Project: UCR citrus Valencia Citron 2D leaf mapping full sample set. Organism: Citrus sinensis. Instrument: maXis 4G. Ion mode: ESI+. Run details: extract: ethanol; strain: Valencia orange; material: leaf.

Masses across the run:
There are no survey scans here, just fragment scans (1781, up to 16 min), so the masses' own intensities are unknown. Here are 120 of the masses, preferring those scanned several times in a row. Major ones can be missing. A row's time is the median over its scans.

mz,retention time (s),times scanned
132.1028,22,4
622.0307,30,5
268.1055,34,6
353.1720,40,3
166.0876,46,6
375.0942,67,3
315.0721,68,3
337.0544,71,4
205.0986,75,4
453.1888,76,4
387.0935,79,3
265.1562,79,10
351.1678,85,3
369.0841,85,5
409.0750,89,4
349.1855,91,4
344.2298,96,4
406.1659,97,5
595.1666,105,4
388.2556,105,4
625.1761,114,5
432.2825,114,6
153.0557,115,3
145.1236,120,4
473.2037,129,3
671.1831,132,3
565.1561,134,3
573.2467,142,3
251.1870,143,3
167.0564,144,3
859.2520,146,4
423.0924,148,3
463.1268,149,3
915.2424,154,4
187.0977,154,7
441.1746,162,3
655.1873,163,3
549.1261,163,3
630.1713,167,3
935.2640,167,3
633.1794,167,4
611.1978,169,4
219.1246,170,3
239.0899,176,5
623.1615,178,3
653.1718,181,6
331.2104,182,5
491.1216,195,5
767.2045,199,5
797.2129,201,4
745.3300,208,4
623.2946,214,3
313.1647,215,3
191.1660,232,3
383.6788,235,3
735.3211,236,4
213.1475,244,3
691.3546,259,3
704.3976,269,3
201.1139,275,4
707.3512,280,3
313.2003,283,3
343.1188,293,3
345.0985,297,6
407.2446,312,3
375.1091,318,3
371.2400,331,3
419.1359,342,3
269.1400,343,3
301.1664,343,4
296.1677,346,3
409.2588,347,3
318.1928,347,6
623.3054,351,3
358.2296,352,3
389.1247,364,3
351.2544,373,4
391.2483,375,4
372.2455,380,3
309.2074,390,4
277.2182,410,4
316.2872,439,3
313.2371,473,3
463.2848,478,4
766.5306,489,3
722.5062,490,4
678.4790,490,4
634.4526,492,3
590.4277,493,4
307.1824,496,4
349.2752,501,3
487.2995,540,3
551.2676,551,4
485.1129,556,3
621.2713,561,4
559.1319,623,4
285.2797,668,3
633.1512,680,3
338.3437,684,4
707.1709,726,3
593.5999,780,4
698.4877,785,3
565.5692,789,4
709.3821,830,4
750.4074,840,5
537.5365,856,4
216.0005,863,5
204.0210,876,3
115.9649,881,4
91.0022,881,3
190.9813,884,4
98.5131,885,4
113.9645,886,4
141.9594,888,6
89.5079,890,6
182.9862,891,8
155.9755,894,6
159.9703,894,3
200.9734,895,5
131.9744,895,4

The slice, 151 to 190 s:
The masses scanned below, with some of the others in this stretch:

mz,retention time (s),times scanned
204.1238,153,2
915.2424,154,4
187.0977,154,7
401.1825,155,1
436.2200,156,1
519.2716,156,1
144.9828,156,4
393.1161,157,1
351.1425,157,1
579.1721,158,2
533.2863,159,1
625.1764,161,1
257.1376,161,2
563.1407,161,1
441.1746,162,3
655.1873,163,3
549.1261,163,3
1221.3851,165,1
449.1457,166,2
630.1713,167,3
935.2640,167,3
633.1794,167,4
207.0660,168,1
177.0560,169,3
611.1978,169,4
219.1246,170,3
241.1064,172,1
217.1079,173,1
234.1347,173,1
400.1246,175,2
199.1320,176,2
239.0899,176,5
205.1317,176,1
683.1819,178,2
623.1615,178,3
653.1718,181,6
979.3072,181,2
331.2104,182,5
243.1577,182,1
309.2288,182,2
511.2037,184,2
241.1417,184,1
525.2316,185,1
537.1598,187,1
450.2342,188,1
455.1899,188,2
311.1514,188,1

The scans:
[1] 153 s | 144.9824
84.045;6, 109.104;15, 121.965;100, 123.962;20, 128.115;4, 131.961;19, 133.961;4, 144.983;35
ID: Reads as inorganic or metal-containing ion. Confidence 0.80.

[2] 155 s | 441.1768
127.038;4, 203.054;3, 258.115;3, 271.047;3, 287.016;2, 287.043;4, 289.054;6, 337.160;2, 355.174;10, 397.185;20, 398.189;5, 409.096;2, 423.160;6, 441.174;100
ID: Best ion formula, uncertain: C19H30NaO10+. This scan alone may not settle the call. Confidence 0.79.
Annotated peaks: m/z 127.038 C6H7O3+; m/z 337.160 C16H26NaO6+; m/z 397.185 C18H30NaO8+; m/z 423.160 C19H28NaO9+; m/z 441.174 precursor

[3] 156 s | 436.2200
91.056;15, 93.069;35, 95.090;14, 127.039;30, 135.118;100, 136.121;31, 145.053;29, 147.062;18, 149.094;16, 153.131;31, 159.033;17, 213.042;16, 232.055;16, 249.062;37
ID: Best ion formula, uncertain: C19H34NO10+. Confidence 0.80.
Annotated peaks: m/z 93.069 C7H9+; m/z 127.039 C6H7O3+; m/z 135.118 C10H15+

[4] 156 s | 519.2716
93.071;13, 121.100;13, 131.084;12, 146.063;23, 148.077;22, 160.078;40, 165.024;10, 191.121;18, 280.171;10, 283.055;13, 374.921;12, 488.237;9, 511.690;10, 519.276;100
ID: No formula scored well. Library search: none.

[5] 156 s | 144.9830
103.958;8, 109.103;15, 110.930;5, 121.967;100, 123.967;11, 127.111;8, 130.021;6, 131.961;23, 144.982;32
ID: Reads as inorganic or metal-containing ion. Confidence 0.80.

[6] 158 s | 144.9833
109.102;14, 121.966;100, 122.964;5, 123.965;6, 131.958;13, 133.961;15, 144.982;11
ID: Best ion formula, uncertain: C5H2N2NaS+. This scan alone may not settle the call. Some main peaks are unassigned, so the spectrum may be mixed.

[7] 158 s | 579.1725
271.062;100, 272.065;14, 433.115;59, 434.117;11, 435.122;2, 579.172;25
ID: Composition C27H31O14+; not identified further.

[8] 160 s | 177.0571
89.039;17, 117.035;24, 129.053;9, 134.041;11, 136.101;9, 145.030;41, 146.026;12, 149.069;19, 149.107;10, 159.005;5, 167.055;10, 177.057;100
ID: Neutral losses: CH4O to 145.030, CH4S to 129.053, C2H4O2 to 117.035. No formula scored well. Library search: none.

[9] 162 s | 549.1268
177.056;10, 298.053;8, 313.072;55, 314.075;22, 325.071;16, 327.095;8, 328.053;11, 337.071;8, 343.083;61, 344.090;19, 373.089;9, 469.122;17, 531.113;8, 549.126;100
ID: Best ion formula, uncertain: C25H25O14+. Confidence 0.68.
Annotated peaks: m/z 313.072 C17H13O6+; m/z 325.071 C18H13O6+; m/z 337.071 C19H13O6+; m/z 343.083 C18H15O7+; m/z 373.089 C19H17O8+; m/z 531.113 C25H23O13+; m/z 549.126 precursor

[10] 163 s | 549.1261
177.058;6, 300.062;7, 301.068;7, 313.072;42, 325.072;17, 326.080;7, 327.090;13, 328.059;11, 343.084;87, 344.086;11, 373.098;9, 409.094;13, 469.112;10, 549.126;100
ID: Likely formula C25H24O14 ([M+H]+, ion C25H25O14+).

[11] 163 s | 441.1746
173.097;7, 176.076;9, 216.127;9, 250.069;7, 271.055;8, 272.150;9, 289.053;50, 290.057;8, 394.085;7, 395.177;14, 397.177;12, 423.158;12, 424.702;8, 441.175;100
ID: Best ion formula, uncertain: C19H30NaO10+. This scan alone may not settle the call.

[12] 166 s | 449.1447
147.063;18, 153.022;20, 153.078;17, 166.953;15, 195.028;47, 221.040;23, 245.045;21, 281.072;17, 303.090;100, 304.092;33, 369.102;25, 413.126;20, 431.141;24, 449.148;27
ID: Best ion formula, uncertain: C22H25O10+. Possibly formed in the source.

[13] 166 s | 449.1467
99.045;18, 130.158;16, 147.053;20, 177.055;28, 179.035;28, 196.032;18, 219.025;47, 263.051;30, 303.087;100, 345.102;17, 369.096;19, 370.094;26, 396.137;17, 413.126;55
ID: Neutral losses: 2 H2O to 413.126, C6H10O4 to 303.087. No formula scored well. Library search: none.

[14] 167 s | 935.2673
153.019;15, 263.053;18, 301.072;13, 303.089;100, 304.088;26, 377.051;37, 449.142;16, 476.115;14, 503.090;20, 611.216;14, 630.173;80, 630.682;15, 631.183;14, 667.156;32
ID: Best ion formula, uncertain: C39H51O26+. Confidence 0.80.
Annotated peaks: m/z 153.019 C7H5O4+; m/z 263.053 C13H11O6+; m/z 301.072 C16H13O6+; m/z 303.089 C9H19O11+; m/z 377.051 C17H13O10+; m/z 449.142 C22H25O10+; m/z 611.216 C25H39O17+; m/z 631.183 C27H35O17+; m/z 667.156 C22H35O23+

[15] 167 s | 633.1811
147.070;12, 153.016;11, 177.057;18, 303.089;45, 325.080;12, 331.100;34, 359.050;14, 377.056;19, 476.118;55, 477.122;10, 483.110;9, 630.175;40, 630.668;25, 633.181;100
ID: Best ion formula, uncertain: C28H34NaO15+. This scan alone may not settle the call. Confidence 0.86.
Annotated peaks: m/z 153.016 C5H6NaO4+; m/z 303.089 C9H19O11+; m/z 633.181 precursor
Structure candidates for C28H34O15 [M+Na]+, most likely first: Hesperidin, COc1ccc(C2CC(=O)c3c(O)cc(OC4OC(COC5OC(C)C(O)C(O)C5O)C(O)C(O)C4O)cc3O2)cc1O: 9%; COc1ccc(C2CC(=O)c3c(O)cc(OC4OCC(O)(COC5OC(C)C(O)C(O)C5O)C(O)C4O)cc3O2)cc1O: 5%; Clematin, COc1cc(C2CC(=O)c3c(O)cc(OC4OC(COC5OC(C)C(O)C(O)C5O)C(O)C(O)C4O)cc3O2)ccc1O: 4%; Neohesperidin, COc1ccc(C2CC(=O)c3c(O)cc(OC4OC(CO)C(O)C(O)C4OC4OC(C)C(O)C(O)C4O)cc3O2)cc1O: 4%; COc1c(O)cc(C2CC(=O)c3ccc(OC4OC(COC5OC(C)C(O)C(O)C5O)C(O)C(O)C4O)cc3O2)cc1O: 4%; other: 74%

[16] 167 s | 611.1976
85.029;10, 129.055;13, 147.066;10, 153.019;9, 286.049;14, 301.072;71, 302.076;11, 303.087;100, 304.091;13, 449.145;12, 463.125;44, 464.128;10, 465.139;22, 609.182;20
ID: [M+H]+ of C28H34O15; a weak lead is Hesperidin, COc1ccc(C2CC(=O)c3c(O)cc(OC4OC(COC5OC(C)C(O)C(O)C5O)C(O)C(O)C4O)cc3O2)cc1O or something close to it. Confidence 0.66. Class: Flavonoids.
Annotated peaks: m/z 85.029 C4H5O2+; m/z 129.055 C6H9O3+; m/z 147.066 C6H11O4+; m/z 153.019 C7H5O4+; m/z 301.072 C16H13O6+; m/z 303.087 C16H15O6+; m/z 449.145 C22H25O10+; m/z 463.125 C22H23O11+; m/z 465.139 C22H25O11+

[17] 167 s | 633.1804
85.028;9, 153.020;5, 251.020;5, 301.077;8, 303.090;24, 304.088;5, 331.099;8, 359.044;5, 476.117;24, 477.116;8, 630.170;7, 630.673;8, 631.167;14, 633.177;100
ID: Appears at about the same time as scan 16, and together they fit one molecule, C28H34O15, as [M+H]+ there and [M+Na]+ here. So this ion is probably C28H34NaO15+.
Annotated peaks: m/z 85.028 C4H5O2+; m/z 301.077 C9H17O11+; m/z 303.090 C9H19O11+; m/z 477.116 C26H21O9+; m/z 633.177 precursor

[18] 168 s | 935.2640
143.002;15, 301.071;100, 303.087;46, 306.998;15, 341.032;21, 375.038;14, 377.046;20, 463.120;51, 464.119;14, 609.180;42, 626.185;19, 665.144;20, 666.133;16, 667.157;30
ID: Best ion formula, uncertain: C39H51O26+. Confidence 0.53.
Annotated peaks: m/z 301.071 C16H13O6+; m/z 303.087 C16H15O6+; m/z 341.032 C10H13O13+; m/z 375.038 C10H15O15+; m/z 665.144 C22H33O23+; m/z 667.157 C22H35O23+
Structure candidates for C39H50O26 [M+H]+, most likely first: COc1c(O)cc2c(=O)c(-c3ccccc3OC3OC(CO)C(O)(C4OCC(O)C(O)C4O)C(O)(OC4OC(CO)C(O)C(O)C4O)C3O)coc2c1OC1OC(CO)C(O)C(O)C1O: 10%; other: 90%

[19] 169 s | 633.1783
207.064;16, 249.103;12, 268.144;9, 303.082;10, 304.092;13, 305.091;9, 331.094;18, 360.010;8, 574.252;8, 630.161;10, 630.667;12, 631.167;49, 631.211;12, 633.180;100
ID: Comes out with scan 16, and together they fit one molecule, C28H34O15, as [M+H]+ there and [M+Na]+ here. That would make the ion C28H34NaO15+.

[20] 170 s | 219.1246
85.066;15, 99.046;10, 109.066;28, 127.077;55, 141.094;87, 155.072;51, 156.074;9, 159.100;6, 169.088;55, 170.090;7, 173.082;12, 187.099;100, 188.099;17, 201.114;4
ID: Composition C10H19O5+; not identified further. This scan alone may not settle the call. Some main peaks are unassigned, so the spectrum may be mixed.

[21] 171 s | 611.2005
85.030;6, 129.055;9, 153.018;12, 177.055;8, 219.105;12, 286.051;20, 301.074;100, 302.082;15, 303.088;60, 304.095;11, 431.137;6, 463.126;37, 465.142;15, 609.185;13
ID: [M+H]+ of C28H34O15; probably Hesperidin, COc1ccc(C2CC(=O)c3c(O)cc(OC4OC(COC5OC(C)C(O)C(O)C5O)C(O)C(O)C4O)cc3O2)cc1O or a near isomer. Confidence 0.80. Class: Flavonoids.
Annotated peaks: m/z 129.055 C6H9O3+; m/z 153.018 C7H5O4+; m/z 177.055 C10H9O3+; m/z 301.074 C9H17O11+; m/z 431.137 C15H27O14+; m/z 463.126 C22H23O11+; m/z 465.142 C22H25O11+
Structure candidates for C28H34O15 [M+H]+, most likely first: Hesperidin, COc1ccc(C2CC(=O)c3c(O)cc(OC4OC(COC5OC(C)C(O)C(O)C5O)C(O)C(O)C4O)cc3O2)cc1O: 34%; Neohesperidin, COc1ccc(C2CC(=O)c3c(O)cc(OC4OC(CO)C(O)C(O)C4OC4OC(C)C(O)C(O)C4O)cc3O2)cc1O: 4%; Clematin, COc1cc(C2CC(=O)c3c(O)cc(OC4OC(COC5OC(C)C(O)C(O)C5O)C(O)C(O)C4O)cc3O2)ccc1O: 4%; COc1ccc(C=CC(=O)c2c(O)cc(OC3OC(CO)C(O)C(O)C3OC3OC(C)C(O)C(O)C3O)cc2O)cc1O: 4%; other: 54%

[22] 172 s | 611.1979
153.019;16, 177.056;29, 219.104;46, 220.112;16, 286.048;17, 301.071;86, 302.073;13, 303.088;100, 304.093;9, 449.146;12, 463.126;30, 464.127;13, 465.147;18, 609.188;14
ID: [M+H]+ of C28H34O15; probably Hesperidin, COc1ccc(C2CC(=O)c3c(O)cc(OC4OC(COC5OC(C)C(O)C(O)C5O)C(O)C(O)C4O)cc3O2)cc1O or a near isomer. Confidence 0.78. Class: Flavonoids.
Annotated peaks: m/z 153.019 C7H5O4+; m/z 177.056 C10H9O3+; m/z 301.071 C16H13O6+; m/z 303.088 C16H15O6+; m/z 463.126 C22H23O11+
Structure candidates for C28H34O15 [M+H]+, most likely first: Hesperidin, COc1ccc(C2CC(=O)c3c(O)cc(OC4OC(COC5OC(C)C(O)C(O)C5O)C(O)C(O)C4O)cc3O2)cc1O: 33%; Neohesperidin, COc1ccc(C2CC(=O)c3c(O)cc(OC4OC(CO)C(O)C(O)C4OC4OC(C)C(O)C(O)C4O)cc3O2)cc1O: 4%; Clematin, COc1cc(C2CC(=O)c3c(O)cc(OC4OC(COC5OC(C)C(O)C(O)C5O)C(O)C(O)C4O)cc3O2)ccc1O: 4%; COc1ccc(C=CC(=O)c2c(O)cc(OC3OC(CO)C(O)C(O)C3OC3OC(C)C(O)C(O)C3O)cc2O)cc1O: 4%; other: 55%

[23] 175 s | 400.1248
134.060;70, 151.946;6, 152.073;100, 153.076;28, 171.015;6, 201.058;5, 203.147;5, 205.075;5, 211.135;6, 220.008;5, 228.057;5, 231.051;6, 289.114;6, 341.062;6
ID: Likely formula C17H21NO10 ([M+H]+, ion C17H22NO10+). Some main peaks are unassigned, so the spectrum may be mixed.

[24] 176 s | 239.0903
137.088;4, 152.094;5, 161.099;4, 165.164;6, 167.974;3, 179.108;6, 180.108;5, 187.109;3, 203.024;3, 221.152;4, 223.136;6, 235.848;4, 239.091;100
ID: Best ion formula, uncertain: C10H16NaO5+. This ion alone may not settle the call.

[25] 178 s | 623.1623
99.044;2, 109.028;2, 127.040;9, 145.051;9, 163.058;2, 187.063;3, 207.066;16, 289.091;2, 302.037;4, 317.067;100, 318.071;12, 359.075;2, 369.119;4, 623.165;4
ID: [M+H]+ of C28H30O16; a weak lead is COc1cc(-c2oc3cc(O)cc(O)c3c(=O)c2OC2OC(COC(=O)CC(C)(O)CC(=O)O)C(O)C(O)C2O)ccc1O or something close to it. Confidence 0.57.
Annotated peaks: m/z 207.066 C11H11O4+; m/z 317.067 C16H13O7+; m/z 623.165 precursor

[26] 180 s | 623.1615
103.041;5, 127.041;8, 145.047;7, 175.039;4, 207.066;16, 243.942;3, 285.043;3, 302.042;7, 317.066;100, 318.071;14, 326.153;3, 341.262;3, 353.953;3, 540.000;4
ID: [M+H]+ of C28H30O16; a weak lead is COc1cc(-c2oc3cc(O)cc(O)c3c(=O)c2OC2OC(COC(=O)CC(C)(O)CC(=O)O)C(O)C(O)C2O)ccc1O or something close to it. Confidence 0.54.
Annotated peaks: m/z 207.066 C11H11O4+; m/z 317.066 C16H13O7+

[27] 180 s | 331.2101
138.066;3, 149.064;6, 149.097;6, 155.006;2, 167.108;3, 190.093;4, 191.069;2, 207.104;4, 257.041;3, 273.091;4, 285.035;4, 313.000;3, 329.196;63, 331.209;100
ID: Best ion formula, uncertain: C15H32NaO6+. This ion alone may not settle the call.

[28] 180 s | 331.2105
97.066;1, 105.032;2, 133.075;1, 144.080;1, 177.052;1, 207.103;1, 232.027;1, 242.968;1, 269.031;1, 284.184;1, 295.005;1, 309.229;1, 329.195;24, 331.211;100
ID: Composition C15H32NaO6+; not identified further. This ion alone may not settle the call.

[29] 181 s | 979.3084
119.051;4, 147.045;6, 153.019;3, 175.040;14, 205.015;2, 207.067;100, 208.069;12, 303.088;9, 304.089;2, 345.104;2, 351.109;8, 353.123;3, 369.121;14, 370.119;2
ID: Composition C45H55O24+; not identified further.

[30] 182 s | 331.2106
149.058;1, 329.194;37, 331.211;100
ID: Composition C15H32NaO6+; not identified further. This ion alone may not settle the call.

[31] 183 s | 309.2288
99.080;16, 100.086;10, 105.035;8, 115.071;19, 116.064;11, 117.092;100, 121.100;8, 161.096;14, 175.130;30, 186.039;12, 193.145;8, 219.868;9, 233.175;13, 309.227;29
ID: Best ion formula, uncertain: C15H33O6+. This scan alone may not settle the call.

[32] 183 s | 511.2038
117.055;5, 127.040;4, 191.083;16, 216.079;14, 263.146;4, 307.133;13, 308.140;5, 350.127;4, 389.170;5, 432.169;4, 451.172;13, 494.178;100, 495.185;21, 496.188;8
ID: Neutral losses: NH3 to 494.178. Formula candidates: C25H30F3N2O6+, score 0.22; C31H31N2O3S+, score 0.12. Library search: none.

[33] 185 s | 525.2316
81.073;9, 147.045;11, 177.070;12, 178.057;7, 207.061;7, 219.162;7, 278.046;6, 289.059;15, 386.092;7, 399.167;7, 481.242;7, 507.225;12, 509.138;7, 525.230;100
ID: Best ion formula, uncertain: C24H38NaO11+. The call may need more than this one scan.

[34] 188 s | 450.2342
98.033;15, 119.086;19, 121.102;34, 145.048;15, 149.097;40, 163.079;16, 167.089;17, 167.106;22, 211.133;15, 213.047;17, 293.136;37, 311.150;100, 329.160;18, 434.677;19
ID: No formula scored well. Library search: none.

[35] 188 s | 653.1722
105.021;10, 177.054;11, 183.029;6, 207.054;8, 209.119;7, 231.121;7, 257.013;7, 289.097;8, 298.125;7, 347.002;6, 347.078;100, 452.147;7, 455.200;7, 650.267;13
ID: Best ion formula, uncertain: C29H33O17+. Confidence 0.55.
Annotated peaks: m/z 177.054 C10H9O3+; m/z 183.029 C8H7O5+; m/z 231.121 C11H19O5+; m/z 257.013 C6H9O11+

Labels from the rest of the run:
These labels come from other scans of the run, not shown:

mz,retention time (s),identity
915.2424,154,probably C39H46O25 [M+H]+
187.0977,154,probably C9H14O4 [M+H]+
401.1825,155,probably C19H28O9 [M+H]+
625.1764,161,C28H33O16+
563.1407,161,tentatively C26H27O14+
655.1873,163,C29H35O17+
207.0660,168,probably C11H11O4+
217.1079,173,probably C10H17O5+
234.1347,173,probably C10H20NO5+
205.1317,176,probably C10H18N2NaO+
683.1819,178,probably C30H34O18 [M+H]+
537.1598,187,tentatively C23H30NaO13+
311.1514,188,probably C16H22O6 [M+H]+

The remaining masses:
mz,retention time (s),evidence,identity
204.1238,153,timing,probably [M+NH4]+ of the molecule that gives 187.0977 (C9H14O4)
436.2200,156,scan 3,tentatively C19H34NO10+
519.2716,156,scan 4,not assigned
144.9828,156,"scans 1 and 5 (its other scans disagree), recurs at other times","probably an inorganic or metal-containing ion (perhaps background, or a peak's tail)"
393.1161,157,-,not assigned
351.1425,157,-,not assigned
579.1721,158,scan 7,probably C27H31O14+
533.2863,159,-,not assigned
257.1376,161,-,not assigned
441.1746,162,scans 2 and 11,tentatively C19H30NaO10+
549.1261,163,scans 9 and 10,probably C25H24O14 [M+H]+
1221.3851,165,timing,probably [2M+H]+ of the molecule that gives 611.1978 (likely Hesperidin or an isomer)
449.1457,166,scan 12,tentatively C22H25O10+
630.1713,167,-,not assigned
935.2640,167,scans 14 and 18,tentatively C39H51O26+
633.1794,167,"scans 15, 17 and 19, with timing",probably [M+Na]+ of the molecule that gives 611.1978 (likely Hesperidin or an isomer)
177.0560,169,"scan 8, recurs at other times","not assigned (perhaps background, or a peak's tail)"
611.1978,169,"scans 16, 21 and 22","likely Hesperidin or an isomer, C28H34O15 [M+H]+"
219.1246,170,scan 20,probably C10H19O5+ (the spectrum may be mixed)
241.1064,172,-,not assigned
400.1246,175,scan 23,probably C17H21NO10 [M+H]+ (the spectrum may be mixed)
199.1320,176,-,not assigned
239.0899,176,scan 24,tentatively C10H16NaO5+
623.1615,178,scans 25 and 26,"tentatively COc1cc(-c2oc3cc(O)cc(O)c3c(=O)c2OC2OC(COC(=O)CC(C)(O)CC(=O)O)C(O)C(O)C2O)ccc1O or an isomer, C28H30O16 [M+H]+"
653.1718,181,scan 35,tentatively C29H33O17+
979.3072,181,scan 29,probably C45H55O24+
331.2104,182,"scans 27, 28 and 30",tentatively C15H32NaO6+
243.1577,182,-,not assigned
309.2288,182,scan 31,tentatively C15H33O6+
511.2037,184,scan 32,not assigned
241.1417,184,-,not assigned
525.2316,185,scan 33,tentatively C24H38NaO11+
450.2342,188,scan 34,not assigned
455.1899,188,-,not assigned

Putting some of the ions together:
- At 154 s, 2 masses probably come from one molecule, C9H14O4: 187.0977 [M+H]+ and 204.1238 [M+NH4]+.
- At 169 s, 3 masses probably come from one molecule, likely Hesperidin or an isomer (C28H34O15): 611.1978 [M+H]+, 633.1794 [M+Na]+ and 1221.3851 [2M+H]+.